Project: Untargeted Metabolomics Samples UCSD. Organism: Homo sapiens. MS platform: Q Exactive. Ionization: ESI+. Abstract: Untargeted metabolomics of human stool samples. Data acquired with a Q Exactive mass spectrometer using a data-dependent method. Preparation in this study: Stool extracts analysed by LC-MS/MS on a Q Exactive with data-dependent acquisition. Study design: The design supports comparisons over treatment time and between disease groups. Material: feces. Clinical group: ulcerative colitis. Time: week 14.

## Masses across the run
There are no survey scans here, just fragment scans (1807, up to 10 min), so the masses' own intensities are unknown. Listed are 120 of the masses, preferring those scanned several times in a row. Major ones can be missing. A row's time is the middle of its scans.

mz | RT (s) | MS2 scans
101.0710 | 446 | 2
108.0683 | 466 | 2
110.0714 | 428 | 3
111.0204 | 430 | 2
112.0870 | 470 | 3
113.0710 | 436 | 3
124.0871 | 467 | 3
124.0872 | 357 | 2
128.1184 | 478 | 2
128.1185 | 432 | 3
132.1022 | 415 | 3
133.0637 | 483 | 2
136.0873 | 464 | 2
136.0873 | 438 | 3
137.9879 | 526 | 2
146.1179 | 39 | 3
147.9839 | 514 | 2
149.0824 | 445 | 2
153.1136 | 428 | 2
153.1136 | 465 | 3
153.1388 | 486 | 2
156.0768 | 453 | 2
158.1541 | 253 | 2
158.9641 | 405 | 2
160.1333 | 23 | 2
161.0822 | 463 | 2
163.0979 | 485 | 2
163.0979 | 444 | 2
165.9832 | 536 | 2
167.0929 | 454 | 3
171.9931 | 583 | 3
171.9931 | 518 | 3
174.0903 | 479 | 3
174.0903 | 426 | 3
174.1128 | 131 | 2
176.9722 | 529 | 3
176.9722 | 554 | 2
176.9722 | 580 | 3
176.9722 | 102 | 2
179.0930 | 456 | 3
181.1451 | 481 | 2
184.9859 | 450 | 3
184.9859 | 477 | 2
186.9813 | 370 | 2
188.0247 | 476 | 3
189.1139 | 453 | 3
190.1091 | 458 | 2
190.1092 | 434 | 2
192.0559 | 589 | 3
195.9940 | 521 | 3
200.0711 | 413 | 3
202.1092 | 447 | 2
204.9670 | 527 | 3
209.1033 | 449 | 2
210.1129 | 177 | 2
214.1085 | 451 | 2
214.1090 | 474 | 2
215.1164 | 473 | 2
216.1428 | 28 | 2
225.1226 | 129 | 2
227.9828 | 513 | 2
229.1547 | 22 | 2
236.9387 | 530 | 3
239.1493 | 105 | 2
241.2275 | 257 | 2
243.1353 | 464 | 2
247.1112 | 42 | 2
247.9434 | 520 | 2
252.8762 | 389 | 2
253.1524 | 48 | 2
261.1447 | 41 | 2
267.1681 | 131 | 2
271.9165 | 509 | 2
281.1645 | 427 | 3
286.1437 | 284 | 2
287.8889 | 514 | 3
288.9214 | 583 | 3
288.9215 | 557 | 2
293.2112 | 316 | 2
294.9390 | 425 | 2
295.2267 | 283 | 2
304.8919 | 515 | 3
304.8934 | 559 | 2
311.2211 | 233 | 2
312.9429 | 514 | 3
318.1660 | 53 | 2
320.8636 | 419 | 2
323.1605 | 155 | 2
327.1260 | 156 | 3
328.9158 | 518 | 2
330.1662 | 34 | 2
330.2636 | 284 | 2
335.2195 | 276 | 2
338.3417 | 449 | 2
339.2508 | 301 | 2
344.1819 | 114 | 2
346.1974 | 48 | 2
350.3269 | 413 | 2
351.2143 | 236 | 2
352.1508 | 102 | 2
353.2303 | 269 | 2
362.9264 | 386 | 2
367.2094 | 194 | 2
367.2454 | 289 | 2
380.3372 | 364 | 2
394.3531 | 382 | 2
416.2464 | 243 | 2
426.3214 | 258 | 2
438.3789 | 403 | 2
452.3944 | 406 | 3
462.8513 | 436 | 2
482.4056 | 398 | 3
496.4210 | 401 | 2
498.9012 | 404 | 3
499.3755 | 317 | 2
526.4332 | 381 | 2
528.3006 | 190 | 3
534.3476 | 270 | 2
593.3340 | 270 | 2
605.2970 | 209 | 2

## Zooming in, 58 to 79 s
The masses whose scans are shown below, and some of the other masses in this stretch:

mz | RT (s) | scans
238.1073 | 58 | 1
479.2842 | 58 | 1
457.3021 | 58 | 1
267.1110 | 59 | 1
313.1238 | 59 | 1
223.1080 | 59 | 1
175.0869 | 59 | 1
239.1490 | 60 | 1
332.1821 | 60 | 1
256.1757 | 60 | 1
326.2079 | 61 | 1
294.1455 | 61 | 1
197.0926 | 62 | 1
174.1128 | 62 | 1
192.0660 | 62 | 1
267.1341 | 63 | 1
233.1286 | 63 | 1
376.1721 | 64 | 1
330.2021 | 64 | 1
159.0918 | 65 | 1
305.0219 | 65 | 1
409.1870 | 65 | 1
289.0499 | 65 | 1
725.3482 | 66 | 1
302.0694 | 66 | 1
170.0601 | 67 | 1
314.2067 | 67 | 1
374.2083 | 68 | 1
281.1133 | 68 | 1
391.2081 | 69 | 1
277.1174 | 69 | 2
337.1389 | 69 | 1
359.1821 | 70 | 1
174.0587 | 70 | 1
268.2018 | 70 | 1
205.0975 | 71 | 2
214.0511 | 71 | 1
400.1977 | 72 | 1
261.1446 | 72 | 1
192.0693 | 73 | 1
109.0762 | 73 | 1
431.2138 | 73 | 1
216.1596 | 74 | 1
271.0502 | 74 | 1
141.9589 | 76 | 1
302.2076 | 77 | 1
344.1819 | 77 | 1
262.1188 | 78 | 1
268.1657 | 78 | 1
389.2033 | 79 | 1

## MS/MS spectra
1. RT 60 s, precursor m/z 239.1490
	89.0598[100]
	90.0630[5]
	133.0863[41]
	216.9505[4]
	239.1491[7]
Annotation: Tentatively pentaethylene glycol, OCCOCCOCCOCCOCCO (C10H22O6, [M+H]+). Estimated probability 0.54. Class: Organooxygen compounds.
Assigned peaks: 89.0598 = C4H9O2+ (C6H14O4 lost); 133.0863 = C6H13O3+ (C4H10O3 lost); 239.1491 = C10H23O6+ (precursor)
Structure candidates for C10H22O6 [M+H]+, most likely first: pentaethylene glycol, OCCOCCOCCOCCOCCO, p=0.54; something else, p=0.46

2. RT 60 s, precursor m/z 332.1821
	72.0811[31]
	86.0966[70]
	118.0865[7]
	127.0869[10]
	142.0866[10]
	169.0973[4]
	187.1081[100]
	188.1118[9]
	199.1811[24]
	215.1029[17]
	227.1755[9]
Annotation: Tentatively Asp-Val-Val, CC(C)C(NC(=O)C(NC(=O)C(N)CC(=O)O)C(C)C)C(=O)O or a related isomer (C14H25N3O6, [M+H]+). Estimated probability 0.63. Class: Polypeptides.
Assigned peaks: 72.0811 = C4H10N+; 86.0966 = C5H12N+; 118.0865 = C5H12NO2+; 127.0869 = C6H11N2O+; 142.0866 = C7H12NO2+ (C7H14N2O4 lost); 169.0973 = C8H13N2O2+ (C6H13NO4 lost); 187.1081 = C8H15N2O3+ (C6H11NO3 lost); 199.1811 = C11H23N2O+ (C3H3NO5 lost); 215.1029 = C9H15N2O4+ (C5H11NO2 lost); 227.1755 = C12H23N2O2+ (C2H3NO4 lost)

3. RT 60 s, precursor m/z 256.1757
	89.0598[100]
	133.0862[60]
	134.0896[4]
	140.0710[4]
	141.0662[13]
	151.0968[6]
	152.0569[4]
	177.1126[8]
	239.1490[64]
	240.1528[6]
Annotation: Appears at about the same time as scan 1, and together they fit one molecule, C10H22O6, as [M+H]+ there and [M+NH4]+ here. Likely pentaethylene glycol, OCCOCCOCCOCCOCCO (C10H22O6, [M+NH4]+). Estimated probability 0.88. Class: Organooxygen compounds.
Assigned peaks: 89.0598 = C4H9O2+ from *CCOCCO; 133.0862 = C6H13O3+ from *CCOCCOCCO; 151.0968 = C6H15O4+ from *OCCOCCOCCO; 177.1126 = C8H17O4+ from *CCOCCOCCOCCO; 239.1490 = C10H23O6+ (NH3 lost)
Structure candidates for C10H22O6 [M+NH4]+, most likely first: pentaethylene glycol, OCCOCCOCCOCCOCCO, p=0.88; something else, p=0.12

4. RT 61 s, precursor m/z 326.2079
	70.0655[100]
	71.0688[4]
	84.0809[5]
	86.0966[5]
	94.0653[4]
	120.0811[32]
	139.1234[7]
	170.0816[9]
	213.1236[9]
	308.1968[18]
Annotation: Likely formula C16H27N3O4 ([M+H]+, ion C16H28N3O4+). Estimated probability 0.85.
Assigned peaks: 70.0655 = C4H8N+; 84.0809 = C5H10N+; 86.0966 = C5H12N+; 94.0653 = C6H8N+; 120.0811 = C8H10N+; 139.1234 = C8H15N2+ (C8H13NO4 lost); 170.0816 = C8H12NO3+ (C8H16N2O lost); 213.1236 = C10H17N2O3+ (C6H11NO lost); 308.1968 = C16H26N3O3+ (H2O lost)
Structure candidates for C16H27N3O4 [M+H]+, most likely first: Ile-Pro-Pro, CCC(C)C(N)C(=O)N1CCCC1C(=O)N1CCCC1C(=O)O, p=0.18; Leu-Pro-Pro, CC(C)CC(N)C(=O)N1CCCC1C(=O)N1CCCC1C(=O)O, p=0.11; Pro-Ile-Pro, CCC(C)C(NC(=O)C1CCCN1)C(=O)N1CCCC1C(=O)O, p=0.03; something else, p=0.68

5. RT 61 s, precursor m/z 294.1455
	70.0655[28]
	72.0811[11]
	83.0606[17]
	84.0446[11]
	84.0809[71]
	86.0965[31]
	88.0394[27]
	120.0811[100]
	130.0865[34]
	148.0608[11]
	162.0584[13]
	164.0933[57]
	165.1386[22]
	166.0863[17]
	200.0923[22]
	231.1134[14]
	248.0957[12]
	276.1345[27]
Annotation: Likely formula C14H19N3O4 ([M+H]+, ion C14H20N3O4+). Estimated probability 0.77.
Assigned peaks: 70.0655 = C4H8N+; 72.0811 = C4H10N+; 83.0606 = C4H7N2+; 84.0446 = C4H6NO+; 84.0809 = C5H10N+; 86.0965 = C5H12N+; 88.0394 = C3H6NO2+; 120.0811 = C8H10N+ (C6H10N2O4 lost); 130.0865 = C6H12NO2+ (C8H8N2O2 lost); 148.0608 = C5H10NO4+ (C9H10N2 lost); 165.1386 = C10H17N2+ (C4H3NO4 lost); 166.0863 = C9H12NO2+ (C5H8N2O2 lost); 200.0923 = C9H14NO4+ (C5H6N2 lost); 231.1134 = C13H15N2O2+ (CH5NO2 lost); 276.1345 = C14H18N3O3+ (H2O lost)

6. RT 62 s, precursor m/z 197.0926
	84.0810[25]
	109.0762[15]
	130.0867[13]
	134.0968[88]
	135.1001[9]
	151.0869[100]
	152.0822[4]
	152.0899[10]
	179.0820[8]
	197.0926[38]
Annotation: Tentative composition C9H13N2O3+. Estimated probability 0.59.
Assigned peaks: 84.0810 = C5H10N+ (C4H3NO3 lost); 109.0762 = C6H9N2+ (C3H4O3 lost); 130.0867 = C6H12NO2+ (C3HNO lost); 151.0869 = C8H11N2O+ (CH2O2 lost); 179.0820 = C9H11N2O2+ (H2O lost); 197.0926 = C9H13N2O3+ (precursor)

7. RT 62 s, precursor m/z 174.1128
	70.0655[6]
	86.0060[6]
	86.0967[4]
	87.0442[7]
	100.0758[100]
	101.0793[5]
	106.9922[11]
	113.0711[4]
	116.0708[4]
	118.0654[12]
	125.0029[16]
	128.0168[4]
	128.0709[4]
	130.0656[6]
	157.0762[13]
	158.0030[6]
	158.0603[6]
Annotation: Likely formula C8H15NO3 ([M+H]+, ion C8H16NO3+). Estimated probability 0.97.
Assigned peaks: 70.0655 = C4H8N+ (C4H8O3 lost); 86.0967 = C5H12N+ (C3H4O3 lost); 87.0442 = C4H7O2+ (C4H9NO lost); 100.0758 = C5H10NO+ (C3H6O2 lost); 116.0708 = C5H10NO2+ (C3H6O lost); 128.0709 = C6H10NO2+ (C2H6O lost)

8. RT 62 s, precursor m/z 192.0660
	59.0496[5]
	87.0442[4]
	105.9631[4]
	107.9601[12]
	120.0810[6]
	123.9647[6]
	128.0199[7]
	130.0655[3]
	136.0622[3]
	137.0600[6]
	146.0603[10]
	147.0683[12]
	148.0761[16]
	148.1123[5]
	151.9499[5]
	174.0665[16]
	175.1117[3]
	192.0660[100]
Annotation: Tentative composition C10H10NO3+. A better scan would help confirm this.

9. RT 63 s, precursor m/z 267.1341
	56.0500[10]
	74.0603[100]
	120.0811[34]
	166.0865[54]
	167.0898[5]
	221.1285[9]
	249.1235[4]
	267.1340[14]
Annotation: [M+H]+, C13H18N2O4, CC(O)C(N)C(=O)NC(Cc1ccccc1)C(=O)O, H-Thr-Phe-OH [level 2]. Compound class: Carboxylic acids and derivatives.
Assigned peaks: 56.0500 = C3H6N+; 74.0603 = C3H8NO+ (C10H11NO3 lost); 120.0811 = C8H10N+ phenylalanine immonium; 166.0865 = C9H12NO2+ from *NC(Cc1ccccc1)C(=O)O; 221.1285 = C12H17N2O2+ (CH2O2 lost); 249.1235 = C13H17N2O3+ (H2O lost); 267.1340 = C13H19N2O4+ (precursor)

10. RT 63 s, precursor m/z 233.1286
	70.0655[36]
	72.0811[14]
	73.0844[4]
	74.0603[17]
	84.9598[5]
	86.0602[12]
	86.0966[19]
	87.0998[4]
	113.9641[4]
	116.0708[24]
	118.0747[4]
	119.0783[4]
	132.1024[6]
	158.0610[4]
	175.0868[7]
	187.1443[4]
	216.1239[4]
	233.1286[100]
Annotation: Ion formula C13H17N2O2+; adduct and structure open. May be an in-source fragment. Estimated probability 0.93.
Assigned peaks: 70.0655 = C4H8N+ (C9H9NO2 lost); 72.0811 = C4H10N+ (C9H7NO2 lost); 74.0603 = C3H8NO+ (C10H9NO lost); 86.0602 = C4H8NO+ (C9H9NO lost); 86.0966 = C5H12N+ (C8H5NO2 lost); 116.0708 = C5H10NO2+ (C8H7N lost); 158.0610 = C10H8NO+ (C3H9NO lost); 175.0868 = C10H11N2O+ (C3H6O lost); 233.1286 = C13H17N2O2+ (precursor)

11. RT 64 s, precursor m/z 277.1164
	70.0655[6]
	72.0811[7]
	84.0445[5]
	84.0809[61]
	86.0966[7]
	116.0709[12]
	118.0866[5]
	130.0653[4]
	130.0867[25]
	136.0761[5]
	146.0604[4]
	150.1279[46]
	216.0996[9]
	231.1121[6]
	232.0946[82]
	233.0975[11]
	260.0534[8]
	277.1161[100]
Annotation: Likely formula C12H18N2O4 ([M+Na]+, ion C12H18N2NaO4+). Estimated probability 0.71. Class: Carboxylic acids and derivatives.
Assigned peaks: 70.0655 = C4H8N+; 72.0811 = C4H10N+; 84.0445 = C4H6NO+ (C8H12NNaO3 lost); 84.0809 = C5H10N+ (C7H8NNaO4 lost); 86.0966 = C5H12N+ (C7H6NNaO4 lost); 116.0709 = C5H10NO2+ (C7H8NNaO2 lost); 118.0866 = C5H12NO2+ (C7H6NNaO2 lost); 130.0653 = C9H8N+; 130.0867 = C6H12NO2+ (C6H6NNaO2 lost); 136.0761 = C8H10NO+ (C4H8NNaO3 lost); 146.0604 = C9H8NO+; 150.1279 = C10H16N+ (C2H2NNaO4 lost); 216.0996 = C11H15NNaO2+ (CH3NO2 lost); 232.0946 = C11H15NNaO3+ (CH3NO lost); 277.1161 = C12H18N2NaO4+ (precursor)
Structure candidates for C12H18N2O4 [M+Na]+, most likely first: Pyridosine, Cc1cc(=O)c(O)cn1CCCCC(N)C(=O)O, p=0.08; Furosine, NC(CCCCNCC(=O)c1ccco1)C(=O)O, p=0.05; 2-amino-6-[[2-(furan-2-yl)acetyl]amino]hexanoic acid, NC(CCCCNC(=O)Cc1ccco1)C(=O)O, p=0.03; something else, p=0.84

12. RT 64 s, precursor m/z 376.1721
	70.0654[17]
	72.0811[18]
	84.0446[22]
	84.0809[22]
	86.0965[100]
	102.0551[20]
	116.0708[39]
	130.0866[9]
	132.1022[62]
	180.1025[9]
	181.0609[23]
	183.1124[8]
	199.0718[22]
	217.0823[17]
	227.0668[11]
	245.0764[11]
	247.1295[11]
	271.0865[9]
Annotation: Tentatively Glu-Asp-Ile, CCC(C)C(NC(=O)C(CC(=O)O)NC(=O)C(N)CCC(=O)O)C(=O)O or a related isomer (C15H25N3O8, [M+H]+). Estimated probability 0.51. Class: Polypeptides.
Assigned peaks: 70.0654 = C4H8N+; 72.0811 = C4H10N+; 84.0446 = C4H6NO+; 84.0809 = C5H10N+; 86.0965 = C5H12N+; 102.0551 = C4H8NO2+; 116.0708 = C5H10NO2+; 130.0866 = C6H12NO2+; 132.1022 = C6H14NO2+; 180.1025 = C10H14NO2+ (C5H12N2O6 lost); 181.0609 = C8H9N2O3+ (C7H17NO5 lost); 183.1124 = C9H15N2O2+ (C6H11NO6 lost); 199.0718 = C8H11N2O4+ (C7H15NO4 lost); 217.0823 = C8H13N2O5+ (C7H13NO3 lost); 227.0668 = C9H11N2O5+ (C6H15NO3 lost); 245.0764 = C9H13N2O6+ (C6H13NO2 lost); 247.1295 = C10H19N2O5+ (C5H7NO3 lost)
Structure candidates for C15H25N3O8 [M+H]+, most likely first: Glu-Asp-Ile, CCC(C)C(NC(=O)C(CC(=O)O)NC(=O)C(N)CCC(=O)O)C(=O)O, p=0.27; Glu-Asp-Leu, CC(C)CC(NC(=O)C(CC(=O)O)NC(=O)C(N)CCC(=O)O)C(=O)O, p=0.08; something else, p=0.65

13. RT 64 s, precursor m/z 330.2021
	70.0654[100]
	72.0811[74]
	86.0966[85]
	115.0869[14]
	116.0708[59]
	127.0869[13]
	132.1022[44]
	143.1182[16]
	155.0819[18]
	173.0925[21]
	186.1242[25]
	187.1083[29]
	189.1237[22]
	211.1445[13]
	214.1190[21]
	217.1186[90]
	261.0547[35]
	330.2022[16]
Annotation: Likely formula C15H27N3O5 ([M+H]+, ion C15H28N3O5+). Estimated probability 0.93.
Assigned peaks: 70.0654 = C4H8N+; 72.0811 = C4H10N+; 86.0966 = C5H12N+; 115.0869 = C5H11N2O+; 116.0708 = C5H10NO2+; 127.0869 = C6H11N2O+; 132.1022 = C6H14NO2+ (C9H14N2O3 lost); 143.1182 = C7H15N2O+ (C8H13NO4 lost); 155.0819 = C7H11N2O2+ (C8H17NO3 lost); 173.0925 = C7H13N2O3+ (C8H15NO2 lost); 186.1242 = C8H16N3O2+ (C7H12O3 lost); 187.1083 = C8H15N2O3+ (C7H13NO2 lost); 189.1237 = C8H17N2O3+ (C7H11NO2 lost); 211.1445 = C11H19N2O2+ (C4H9NO3 lost); 214.1190 = C9H16N3O3+ (C6H12O2 lost); 217.1186 = C9H17N2O4+ (C6H11NO lost); 330.2022 = C15H28N3O5+ (precursor)
Structure candidates for C15H27N3O5 [M+H]+, most likely first: Ile-Pro-Thr, CCC(C)C(N)C(=O)N1CCCC1C(=O)NC(C(=O)O)C(C)O, p=0.09; Leu-Pro-Thr, CC(C)CC(N)C(=O)N1CCCC1C(=O)NC(C(=O)O)C(C)O, p=0.06; something else, p=0.85

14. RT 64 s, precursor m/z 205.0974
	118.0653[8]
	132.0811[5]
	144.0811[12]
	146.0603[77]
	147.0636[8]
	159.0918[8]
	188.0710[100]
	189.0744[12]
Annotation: C11H12N2O2, seen as [M+H]+. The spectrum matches Tryptophan, NC(Cc1c[nH]c2ccccc12)C(=O)O (MSI level 2). Ambiguous: O=C(O)CNCc1c[nH]c2ccccc12 fits too. Belongs to Organoheterocyclic compounds / Indoles and derivatives.
Assigned peaks: 118.0653 = C8H8N+ (C3H5NO2 lost); 132.0811 = C9H10N+ (C2H3NO2 lost); 144.0811 = C10H10N+ (CH3NO2 lost); 146.0603 = C9H8NO+ (C2H5NO lost); 159.0918 = C10H11N2+ (CH2O2 lost); 188.0710 = C11H10NO2+ (NH3 lost)

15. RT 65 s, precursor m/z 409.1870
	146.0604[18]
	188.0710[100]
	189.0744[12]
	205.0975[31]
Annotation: Ion formula C22H25N4O4+; adduct and structure open. Estimated probability 0.99. Class: Indoles and derivatives.
Assigned peaks: 146.0604 = C9H8NO+; 188.0710 = C11H10NO2+; 205.0975 = C11H13N2O2+

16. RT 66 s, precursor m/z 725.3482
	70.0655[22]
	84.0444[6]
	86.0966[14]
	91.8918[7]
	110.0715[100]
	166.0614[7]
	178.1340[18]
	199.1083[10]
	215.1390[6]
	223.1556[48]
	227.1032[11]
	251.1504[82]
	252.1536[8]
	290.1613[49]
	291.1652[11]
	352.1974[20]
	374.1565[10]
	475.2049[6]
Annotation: Fragments with one fitting formula: 110.0715 C5H8N3+, 86.0966 C5H12N+, 84.0444 C4H6NO+, 70.0655 C4H8N+. Commonly read as 110.0715 (histidine immonium), 70.0655 (proline immonium), though other structures fit. No confident formula. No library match.

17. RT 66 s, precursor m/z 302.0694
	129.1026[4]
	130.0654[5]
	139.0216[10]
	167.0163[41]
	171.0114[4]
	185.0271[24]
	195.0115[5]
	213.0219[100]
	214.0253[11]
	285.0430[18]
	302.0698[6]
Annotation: Ion formula C12H16NO6S+; adduct and structure open. Estimated probability 0.98. Class: Carboxylic acids and derivatives.
Assigned peaks: 130.0654 = C9H8N+ (C3H8O6S lost); 139.0216 = C7H7OS+ (C5H9NO5 lost); 167.0163 = C8H7O2S+ (C4H9NO4 lost); 171.0114 = C7H7O3S+ (C5H9NO3 lost); 185.0271 = C8H9O3S+ (C4H7NO3 lost); 195.0115 = C9H7O3S+ (C3H9NO3 lost); 213.0219 = C9H9O4S+ (C3H7NO2 lost); 285.0430 = C12H13O6S+ (NH3 lost); 302.0698 = C12H16NO6S+ (precursor)

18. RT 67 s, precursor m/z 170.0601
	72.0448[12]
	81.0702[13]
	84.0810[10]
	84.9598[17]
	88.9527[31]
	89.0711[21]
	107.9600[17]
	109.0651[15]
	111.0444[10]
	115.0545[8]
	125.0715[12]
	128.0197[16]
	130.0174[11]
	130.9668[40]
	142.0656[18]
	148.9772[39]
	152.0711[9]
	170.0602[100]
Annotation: Tentative composition C11H8NO+. A better scan would help confirm this. Some main peaks are unassigned, so the spectrum may be mixed.

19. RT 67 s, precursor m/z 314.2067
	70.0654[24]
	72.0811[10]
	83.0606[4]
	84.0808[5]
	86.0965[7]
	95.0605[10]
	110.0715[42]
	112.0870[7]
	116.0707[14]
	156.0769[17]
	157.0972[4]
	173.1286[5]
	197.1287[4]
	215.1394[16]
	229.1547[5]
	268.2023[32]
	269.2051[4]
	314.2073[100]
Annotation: Ion formula C15H28N3O4+; adduct and structure open. Estimated probability 1.00.
Assigned peaks: 70.0654 = C4H8N+; 72.0811 = C4H10N+; 83.0606 = C4H7N2+; 84.0808 = C5H10N+; 86.0965 = C5H12N+; 95.0605 = C5H7N2+; 110.0715 = C5H8N3+; 112.0870 = C5H10N3+; 116.0707 = C5H10NO2+ (C10H18N2O2 lost); 156.0769 = C6H10N3O2+ (C9H18O2 lost); 157.0972 = C7H13N2O2+ (C8H15NO2 lost); 173.1286 = C8H17N2O2+ (C7H11NO2 lost); 197.1287 = C10H17N2O2+ (C5H11NO2 lost); 215.1394 = C10H19N2O3+ (C5H9NO lost); 229.1547 = C11H21N2O3+ (C4H7NO lost); 268.2023 = C14H26N3O2+ (CH2O2 lost); 314.2073 = C15H28N3O4+ (precursor)

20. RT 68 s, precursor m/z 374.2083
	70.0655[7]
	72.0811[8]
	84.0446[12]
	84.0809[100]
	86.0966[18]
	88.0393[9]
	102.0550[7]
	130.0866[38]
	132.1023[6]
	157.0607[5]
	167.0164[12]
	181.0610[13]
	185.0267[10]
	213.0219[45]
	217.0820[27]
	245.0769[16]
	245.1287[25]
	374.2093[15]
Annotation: Fragments with one fitting formula: 157.0607 C6H9N2O3+, 132.1023 C6H14NO2+, 130.0866 C6H12NO2+, 102.0550 C4H8NO2+, 88.0393 C3H6NO2+, 86.0966 C5H12N+, 84.0809 C5H10N+, 84.0446 C4H6NO+, 72.0811 C4H10N+, 70.0655 C4H8N+. Commonly read as 86.0966 (leucine or isoleucine immonium), 84.0809 (lysine or pipecolate immonium), though other structures fit. No confident formula. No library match.

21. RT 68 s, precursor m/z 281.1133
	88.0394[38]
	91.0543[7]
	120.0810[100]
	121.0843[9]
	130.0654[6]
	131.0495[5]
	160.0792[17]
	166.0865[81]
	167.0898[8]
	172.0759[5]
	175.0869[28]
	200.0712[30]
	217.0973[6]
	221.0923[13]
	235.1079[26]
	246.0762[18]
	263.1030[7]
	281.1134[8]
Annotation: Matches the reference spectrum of Asp-Phe. Formula C13H16N2O5, ion [M+H]+, structure NC(CC(=O)O)C(O)=NC(Cc1ccccc1)C(=O)O. Belongs to Carboxylic acids and derivatives.
Assigned peaks: 88.0394 = C3H6NO2+ (C10H11NO3 lost); 91.0543 = C7H7+ benzyl/tropylium; 120.0810 = C8H10N+ phenylalanine immonium; 130.0654 = C9H8N+ (C4H9NO5 lost); 131.0495 = C9H7O+ (C4H10N2O4 lost); 166.0865 = C9H12NO2+ (C4H5NO3 lost); 172.0759 = C11H10NO+ (C2H7NO4 lost); 175.0869 = C10H11N2O+ (C3H6O4 lost); 200.0712 = C12H10NO2+; 217.0973 = C12H13N2O2+ (CH2O2 + H2O lost); 221.0923 = C11H13N2O3+ from *C(N)C(O)=NC(Cc1ccccc1)C(=O)O; 235.1079 = C12H15N2O3+ (CH2O2 lost); 246.0762 = C13H12NO4+ (H2O + NH3 lost); 263.1030 = C13H15N2O4+ (H2O lost); 281.1134 = C13H17N2O5+ (precursor)

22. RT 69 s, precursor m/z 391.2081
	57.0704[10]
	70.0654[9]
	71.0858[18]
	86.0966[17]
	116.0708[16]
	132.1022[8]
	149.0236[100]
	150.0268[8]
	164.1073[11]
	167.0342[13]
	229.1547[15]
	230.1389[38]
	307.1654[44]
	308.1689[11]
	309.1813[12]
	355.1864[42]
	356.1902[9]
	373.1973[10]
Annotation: Tentative composition C17H31N2O8+. The call may need more than this one scan. Estimated probability 0.64.
Assigned peaks: 57.0704 = C4H9+; 70.0654 = C4H8N+; 71.0858 = C5H11+; 86.0966 = C5H12N+; 116.0708 = C5H10NO2+; 132.1022 = C6H14NO2+; 149.0236 = C8H5O3+; 164.1073 = C10H14NO+; 167.0342 = C8H7O4+; 229.1547 = C11H21N2O3+ (C6H10O5 lost); 230.1389 = C11H20NO4+ (C6H11NO4 lost); 307.1654 = C16H23N2O4+; 309.1813 = C16H25N2O4+; 355.1864 = C17H27N2O6+ (2 H2O lost); 373.1973 = C17H29N2O7+ (H2O lost)

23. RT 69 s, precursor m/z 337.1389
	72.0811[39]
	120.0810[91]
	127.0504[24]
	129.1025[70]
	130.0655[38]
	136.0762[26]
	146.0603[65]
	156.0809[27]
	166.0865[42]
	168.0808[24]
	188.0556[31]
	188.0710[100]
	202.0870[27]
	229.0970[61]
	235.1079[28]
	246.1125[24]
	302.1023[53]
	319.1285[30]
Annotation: Likely formula C16H20N2O6 ([M+H]+, ion C16H21N2O6+). A better scan would help confirm this. Estimated probability 0.81.
Assigned peaks: 72.0811 = C4H10N+; 120.0810 = C8H10N+; 127.0504 = C5H7N2O2+; 129.1025 = C6H13N2O+; 130.0655 = C9H8N+; 136.0762 = C8H10NO+; 146.0603 = C9H8NO+ (C7H13NO5 lost); 156.0809 = C11H10N+ (C5H11NO6 lost); 166.0865 = C9H12NO2+ (C7H9NO4 lost); 168.0808 = C12H10N+ (C4H11NO6 lost); 188.0556 = C7H10NO5+ (C9H11NO lost); 188.0710 = C11H10NO2+ (C5H11NO4 lost); 202.0870 = C12H12NO2+ (C4H9NO4 lost); 229.0970 = C13H13N2O2+ (C3H8O4 lost); 235.1079 = C12H15N2O3+ (C4H6O3 lost); 246.1125 = C14H16NO3+ (C2H5NO3 lost); 302.1023 = C16H16NO5+ (H2O + NH3 lost); 319.1285 = C16H19N2O5+ (H2O lost)
Structure candidates for C16H20N2O6 [M+H]+, most likely first: NC(Cc1cn(C2OCC(O)C(O)C2O)c2ccccc12)C(=O)O, p=0.07; NC(Cc1c(C2OCC(O)C(O)C2O)[nH]c2ccccc12)C(=O)O, p=0.06; NC(Cc1cn(C2OC(CO)C(O)C2O)c2ccccc12)C(=O)O (in silico), p=0.04; O=C(O)C1Cc2c([nH]c3ccccc23)C(C(O)C(O)C(O)CO)N1, p=0.04; something else, p=0.79

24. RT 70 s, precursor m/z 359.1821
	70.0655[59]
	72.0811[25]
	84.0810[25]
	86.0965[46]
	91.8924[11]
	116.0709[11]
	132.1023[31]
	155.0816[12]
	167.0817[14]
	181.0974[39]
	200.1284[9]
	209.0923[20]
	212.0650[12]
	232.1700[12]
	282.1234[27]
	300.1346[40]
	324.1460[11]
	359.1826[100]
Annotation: Likely formula C17H22N6O3 ([M+H]+, ion C17H23N6O3+). A better scan would help confirm this. Estimated probability 0.88.
Assigned peaks: 70.0655 = C4H8N+; 72.0811 = C4H10N+; 84.0810 = C5H10N+; 86.0965 = C5H12N+; 116.0709 = C5H10NO2+; 132.1023 = C6H14NO2+; 155.0816 = C7H11N2O2+; 167.0817 = C8H11N2O2+ (C9H12N4O lost); 181.0974 = C9H13N2O2+ (C8H10N4O lost); 200.1284 = C10H18NO3+ (C7H5N5 lost); 209.0923 = C10H13N2O3+ (C7H10N4 lost); 212.0650 = C6H8N6O3+•; 282.1234 = C16H16N3O2+ (CH7N3O lost); 300.1346 = C16H18N3O3+ (CH5N3 lost); 324.1460 = C17H18N5O2+ (H2O + NH3 lost); 359.1826 = C17H23N6O3+ (precursor)
Structure candidates for C17H22N6O3 [M+H]+, most likely first: NC(N)=NCCCC1NC(=O)C2CC3(O)c4ccccc4NC3N2C1=O, p=0.39; something else, p=0.61

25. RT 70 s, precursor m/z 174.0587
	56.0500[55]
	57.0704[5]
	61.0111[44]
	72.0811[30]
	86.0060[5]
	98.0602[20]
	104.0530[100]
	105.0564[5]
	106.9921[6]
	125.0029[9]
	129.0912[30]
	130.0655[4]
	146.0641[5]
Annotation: Likely N-acetyl-dl-methionine, CSCCC(NC(C)=O)C(=O)O (C7H13NO3S, [M+H-H2O]+). Estimated probability 0.71. Class: Carboxylic acids and derivatives.
Assigned peaks: 56.0500 = C3H6N+ (C4H6O2S lost); 57.0704 = C4H9+ (C3H3NO2S lost); 61.0111 = C2H5S+ (C5H7NO2 lost); 72.0811 = C4H10N+ (C3H2O2S lost); 86.0060 = C3H4NS+ (C4H8O2 lost); 98.0602 = C5H8NO+ (C2H4OS lost); 104.0530 = C4H10NS+ (C3H2O2 lost); 146.0641 = C6H12NOS+ (CO lost)
Structure candidates for C7H13NO3S [M+H-H2O]+, most likely first: N-acetyl-dl-methionine, CSCCC(NC(C)=O)C(=O)O, p=0.71; something else, p=0.29

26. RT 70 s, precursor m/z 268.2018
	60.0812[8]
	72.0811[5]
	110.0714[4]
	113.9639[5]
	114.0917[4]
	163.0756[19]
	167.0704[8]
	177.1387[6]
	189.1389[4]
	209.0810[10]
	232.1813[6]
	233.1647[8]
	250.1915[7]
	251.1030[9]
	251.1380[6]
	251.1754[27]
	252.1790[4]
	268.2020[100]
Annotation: Tentative composition C14H26N3O2+. Estimated probability 0.84.
Assigned peaks: 60.0812 = C3H10N+; 72.0811 = C4H10N+ (C10H16N2O2 lost); 110.0714 = C5H8N3+ (C9H18O2 lost); 114.0917 = C6H12NO+ (C8H14N2O lost); 177.1387 = C11H17N2+ (C3H9NO2 lost); 189.1389 = C12H17N2+; 232.1813 = C14H22N3+ (2 H2O lost); 233.1647 = C14H21N2O+ (H2O + NH3 lost); 250.1915 = C14H24N3O+ (H2O lost); 251.1754 = C14H23N2O2+ (NH3 lost); 268.2020 = C14H26N3O2+ (precursor)

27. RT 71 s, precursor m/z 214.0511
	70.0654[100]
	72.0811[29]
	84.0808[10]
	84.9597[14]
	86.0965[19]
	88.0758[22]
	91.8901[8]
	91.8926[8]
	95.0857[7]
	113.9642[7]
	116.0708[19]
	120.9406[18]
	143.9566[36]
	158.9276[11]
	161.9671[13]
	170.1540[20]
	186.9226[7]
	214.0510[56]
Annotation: Likely N-acetyl-dl-methionine, CSCCC(NC(C)=O)C(=O)O (C7H13NO3S, [M+Na]+). Estimated probability 0.85. Class: Carboxylic acids and derivatives. Another ion of the same compound would help confirm this.
Assigned peaks: 70.0654 = C4H8N+ (C3H5NaO3S lost); 72.0811 = C4H10N+ (C3H3NaO3S lost); 84.0808 = C5H10N+ (C2H3NaO3S lost); 86.0965 = C5H12N+ (C2HNaO3S lost); 88.0758 = C4H10NO+ (C3H3NaO2S lost); 95.0857 = C7H11+ (H2NNaO3S lost); 116.0708 = C5H10NO2+ (C2H3NaOS lost); 214.0510 = C7H13NNaO3S+ (precursor)

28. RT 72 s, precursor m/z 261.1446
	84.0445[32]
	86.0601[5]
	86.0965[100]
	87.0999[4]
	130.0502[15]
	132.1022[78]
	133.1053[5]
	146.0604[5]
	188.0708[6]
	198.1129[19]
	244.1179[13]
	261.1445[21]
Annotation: [M+H]+ of gamma-Glutamylleucine (C11H20N2O5); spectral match. CC(C)CC(N=C(O)CCC(N)C(=O)O)C(=O)O Stereochemistry is not determined. (Organic acids and derivatives / Carboxylic acids and derivatives).
Assigned peaks: 84.0445 = C4H6NO+ (C7H15NO4 lost); 86.0601 = C4H8NO+ (C7H13NO4 lost); 86.0965 = C5H12N+ (C6H9NO5 lost); 130.0502 = C5H8NO3+ (C6H13NO2 lost); 132.1022 = C6H14NO2+ (C5H7NO3 lost); 198.1129 = C10H16NO3+ (CH5NO2 lost); 244.1179 = C11H18NO5+ (NH3 lost); 261.1445 = C11H21N2O5+ (precursor)

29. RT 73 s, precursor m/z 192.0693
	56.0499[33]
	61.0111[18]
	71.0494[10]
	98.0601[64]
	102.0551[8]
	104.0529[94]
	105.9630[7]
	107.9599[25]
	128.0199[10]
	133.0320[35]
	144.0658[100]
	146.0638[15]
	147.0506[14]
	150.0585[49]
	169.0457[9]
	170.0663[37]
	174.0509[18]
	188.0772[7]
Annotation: Appears at about the same time as scan 25, and the two masses fit one molecule, C7H13NO3S, as [M+H-H2O]+ there and [M+H]+ here. Level 3: C7H13NO3S | [M+H]+ | N-acetyl-dl-methionine or isomer | CSCCC(N=C(C)O)C(=O)O Alternative with the same formula: CCCC(=O)NC(CS)C(=O)O. Compound class: Organic acids and derivatives / Carboxylic acids and derivatives.
Assigned peaks: 56.0499 = C3H6N+ (C4H8O3S lost); 61.0111 = C2H5S+ (C5H9NO3 lost); 98.0601 = C5H8NO+ (C2H6O2S lost); 102.0551 = C4H8NO2+ (C3H6OS lost); 104.0529 = C4H10NS+ (C3H4O3 lost); 133.0320 = C5H9O2S+ (C2H5NO lost); 144.0658 = C6H10NO3+ (CH4S lost); 146.0638 = C6H12NOS+ (CH2O2 lost); 150.0585 = C5H12NO2S+ (C2H2O lost)

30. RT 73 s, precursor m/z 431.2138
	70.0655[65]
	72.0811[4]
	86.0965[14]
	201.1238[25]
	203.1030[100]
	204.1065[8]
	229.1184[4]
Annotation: Likely formula C18H30N4O8 ([M+H]+, ion C18H31N4O8+). Estimated probability 1.00. Class: Polypeptides.
Assigned peaks: 70.0655 = C4H8N+; 72.0811 = C4H10N+; 86.0965 = C5H12N+; 201.1238 = C9H17N2O3+; 203.1030 = C8H15N2O4+; 229.1184 = C10H17N2O4+
Structure candidates for C18H30N4O8 [M+H]+, most likely first: CCC(C)C(NC(=O)C(N)CC(=O)O)C(=O)N1CCCC1C(=O)NC(CO)C(=O)O (in silico), p=0.11; CC(C)CC(NC(=O)C(N)CC(=O)O)C(=O)N1CCCC1C(=O)NC(CO)C(=O)O (in silico), p=0.06; something else, p=0.83

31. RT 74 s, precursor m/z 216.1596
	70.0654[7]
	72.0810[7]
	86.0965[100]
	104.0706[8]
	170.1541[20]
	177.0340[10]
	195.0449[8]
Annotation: Likely formula C11H21NO3 ([M+H]+, ion C11H22NO3+). Estimated probability 0.94. Class: Carboxylic acids and derivatives.
Assigned peaks: 70.0654 = C4H8N+ (C7H14O3 lost); 72.0810 = C4H10N+ (C7H12O3 lost); 86.0965 = C5H12N+ (C6H10O3 lost); 104.0706 = C4H10NO2+ (C7H12O lost); 170.1541 = C10H20NO+ (CH2O2 lost)

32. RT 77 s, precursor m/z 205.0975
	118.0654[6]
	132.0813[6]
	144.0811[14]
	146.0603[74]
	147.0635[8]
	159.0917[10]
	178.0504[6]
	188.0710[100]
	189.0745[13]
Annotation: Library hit: Tryptophan; C11H12N2O2; [M+H]+; NC(Cc1c[nH]c2ccccc12)C(=O)O. The spectrum does not separate it from O=C(O)CNCc1c[nH]c2ccccc12. Compound class: Organoheterocyclic compounds / Indoles and derivatives.
Assigned peaks: 118.0654 = C8H8N+ (C3H5NO2 lost); 132.0813 = C9H10N+ (C2H3NO2 lost); 144.0811 = C10H10N+ (CH3NO2 lost); 146.0603 = C9H8NO+ (C2H5NO lost); 159.0917 = C10H11N2+ (CH2O2 lost); 188.0710 = C11H10NO2+ (NH3 lost)

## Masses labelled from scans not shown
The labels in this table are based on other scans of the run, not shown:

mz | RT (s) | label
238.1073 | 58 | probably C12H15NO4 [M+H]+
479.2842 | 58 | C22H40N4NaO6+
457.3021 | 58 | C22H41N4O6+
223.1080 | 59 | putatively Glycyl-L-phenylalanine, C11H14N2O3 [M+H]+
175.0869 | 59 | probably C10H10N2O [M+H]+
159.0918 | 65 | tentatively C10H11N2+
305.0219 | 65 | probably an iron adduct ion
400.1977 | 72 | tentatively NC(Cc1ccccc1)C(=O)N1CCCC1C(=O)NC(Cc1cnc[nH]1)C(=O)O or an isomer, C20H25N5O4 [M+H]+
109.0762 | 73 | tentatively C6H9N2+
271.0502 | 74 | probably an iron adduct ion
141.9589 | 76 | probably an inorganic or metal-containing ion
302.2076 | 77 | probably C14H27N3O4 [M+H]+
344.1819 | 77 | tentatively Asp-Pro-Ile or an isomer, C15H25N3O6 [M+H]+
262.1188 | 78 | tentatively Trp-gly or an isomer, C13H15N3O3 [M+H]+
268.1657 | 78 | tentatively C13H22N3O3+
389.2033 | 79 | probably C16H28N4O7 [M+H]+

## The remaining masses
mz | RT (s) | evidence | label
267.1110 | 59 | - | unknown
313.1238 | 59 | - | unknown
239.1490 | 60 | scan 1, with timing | probably [M+H]+ of the molecule that gives 256.1757 (likely pentaethylene glycol), usually a lab contaminant
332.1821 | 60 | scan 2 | tentatively Asp-Val-Val or an isomer, C14H25N3O6 [M+H]+
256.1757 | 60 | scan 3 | likely pentaethylene glycol, C10H22O6 [M+NH4]+, usually a lab contaminant
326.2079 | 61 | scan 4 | probably C16H27N3O4 [M+H]+
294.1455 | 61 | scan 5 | probably C14H19N3O4 [M+H]+
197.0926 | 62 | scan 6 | tentatively C9H13N2O3+
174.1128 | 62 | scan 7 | probably C8H15NO3 [M+H]+
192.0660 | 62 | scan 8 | tentatively C10H10NO3+
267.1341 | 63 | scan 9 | putatively H-Thr-Phe-OH, C13H18N2O4 [M+H]+
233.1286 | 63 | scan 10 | C13H17N2O2+
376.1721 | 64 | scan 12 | tentatively Glu-Asp-Ile or an isomer, C15H25N3O8 [M+H]+
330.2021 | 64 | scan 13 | probably C15H27N3O5 [M+H]+
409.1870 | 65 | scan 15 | C22H25N4O4+
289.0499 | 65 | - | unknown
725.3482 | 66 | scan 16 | unknown
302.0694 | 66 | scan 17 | C12H16NO6S+
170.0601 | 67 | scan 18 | tentatively C11H8NO+ (the spectrum may be mixed)
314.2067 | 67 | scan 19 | C15H28N3O4+
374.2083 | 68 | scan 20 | unknown
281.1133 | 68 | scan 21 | putatively Asp-Phe, C13H16N2O5 [M+H]+
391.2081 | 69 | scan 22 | tentatively C17H31N2O8+
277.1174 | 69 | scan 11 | probably C12H18N2O4 [M+Na]+
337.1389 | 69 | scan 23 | probably C16H20N2O6 [M+H]+
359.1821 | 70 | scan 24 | probably C17H22N6O3 [M+H]+
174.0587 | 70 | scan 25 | likely N-acetyl-dl-methionine, C7H13NO3S [M+H-H2O]+
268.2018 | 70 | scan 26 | tentatively C14H26N3O2+
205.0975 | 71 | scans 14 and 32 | putatively Tryptophan or an isomer, C11H12N2O2 [M+H]+
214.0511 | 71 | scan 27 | likely N-acetyl-dl-methionine, C7H13NO3S [M+Na]+
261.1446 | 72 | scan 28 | putatively gamma-Glutamylleucine or an isomer, C11H20N2O5 [M+H]+
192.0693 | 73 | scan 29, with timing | probably [M+H]+ of the molecule that gives 214.0511 (likely N-acetyl-dl-methionine)
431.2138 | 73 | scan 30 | probably C18H30N4O8 [M+H]+
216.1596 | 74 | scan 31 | probably C11H21NO3 [M+H]+

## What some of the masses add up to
- At 60 s, 2 masses probably come from one molecule, likely pentaethylene glycol (C10H22O6), usually a lab contaminant: 256.1757 [M+NH4]+ and 239.1490 [M+H]+.
- At 71 s, 2 masses probably come from one molecule, likely N-acetyl-dl-methionine (C7H13NO3S): 214.0511 [M+Na]+ and 192.0693 [M+H]+.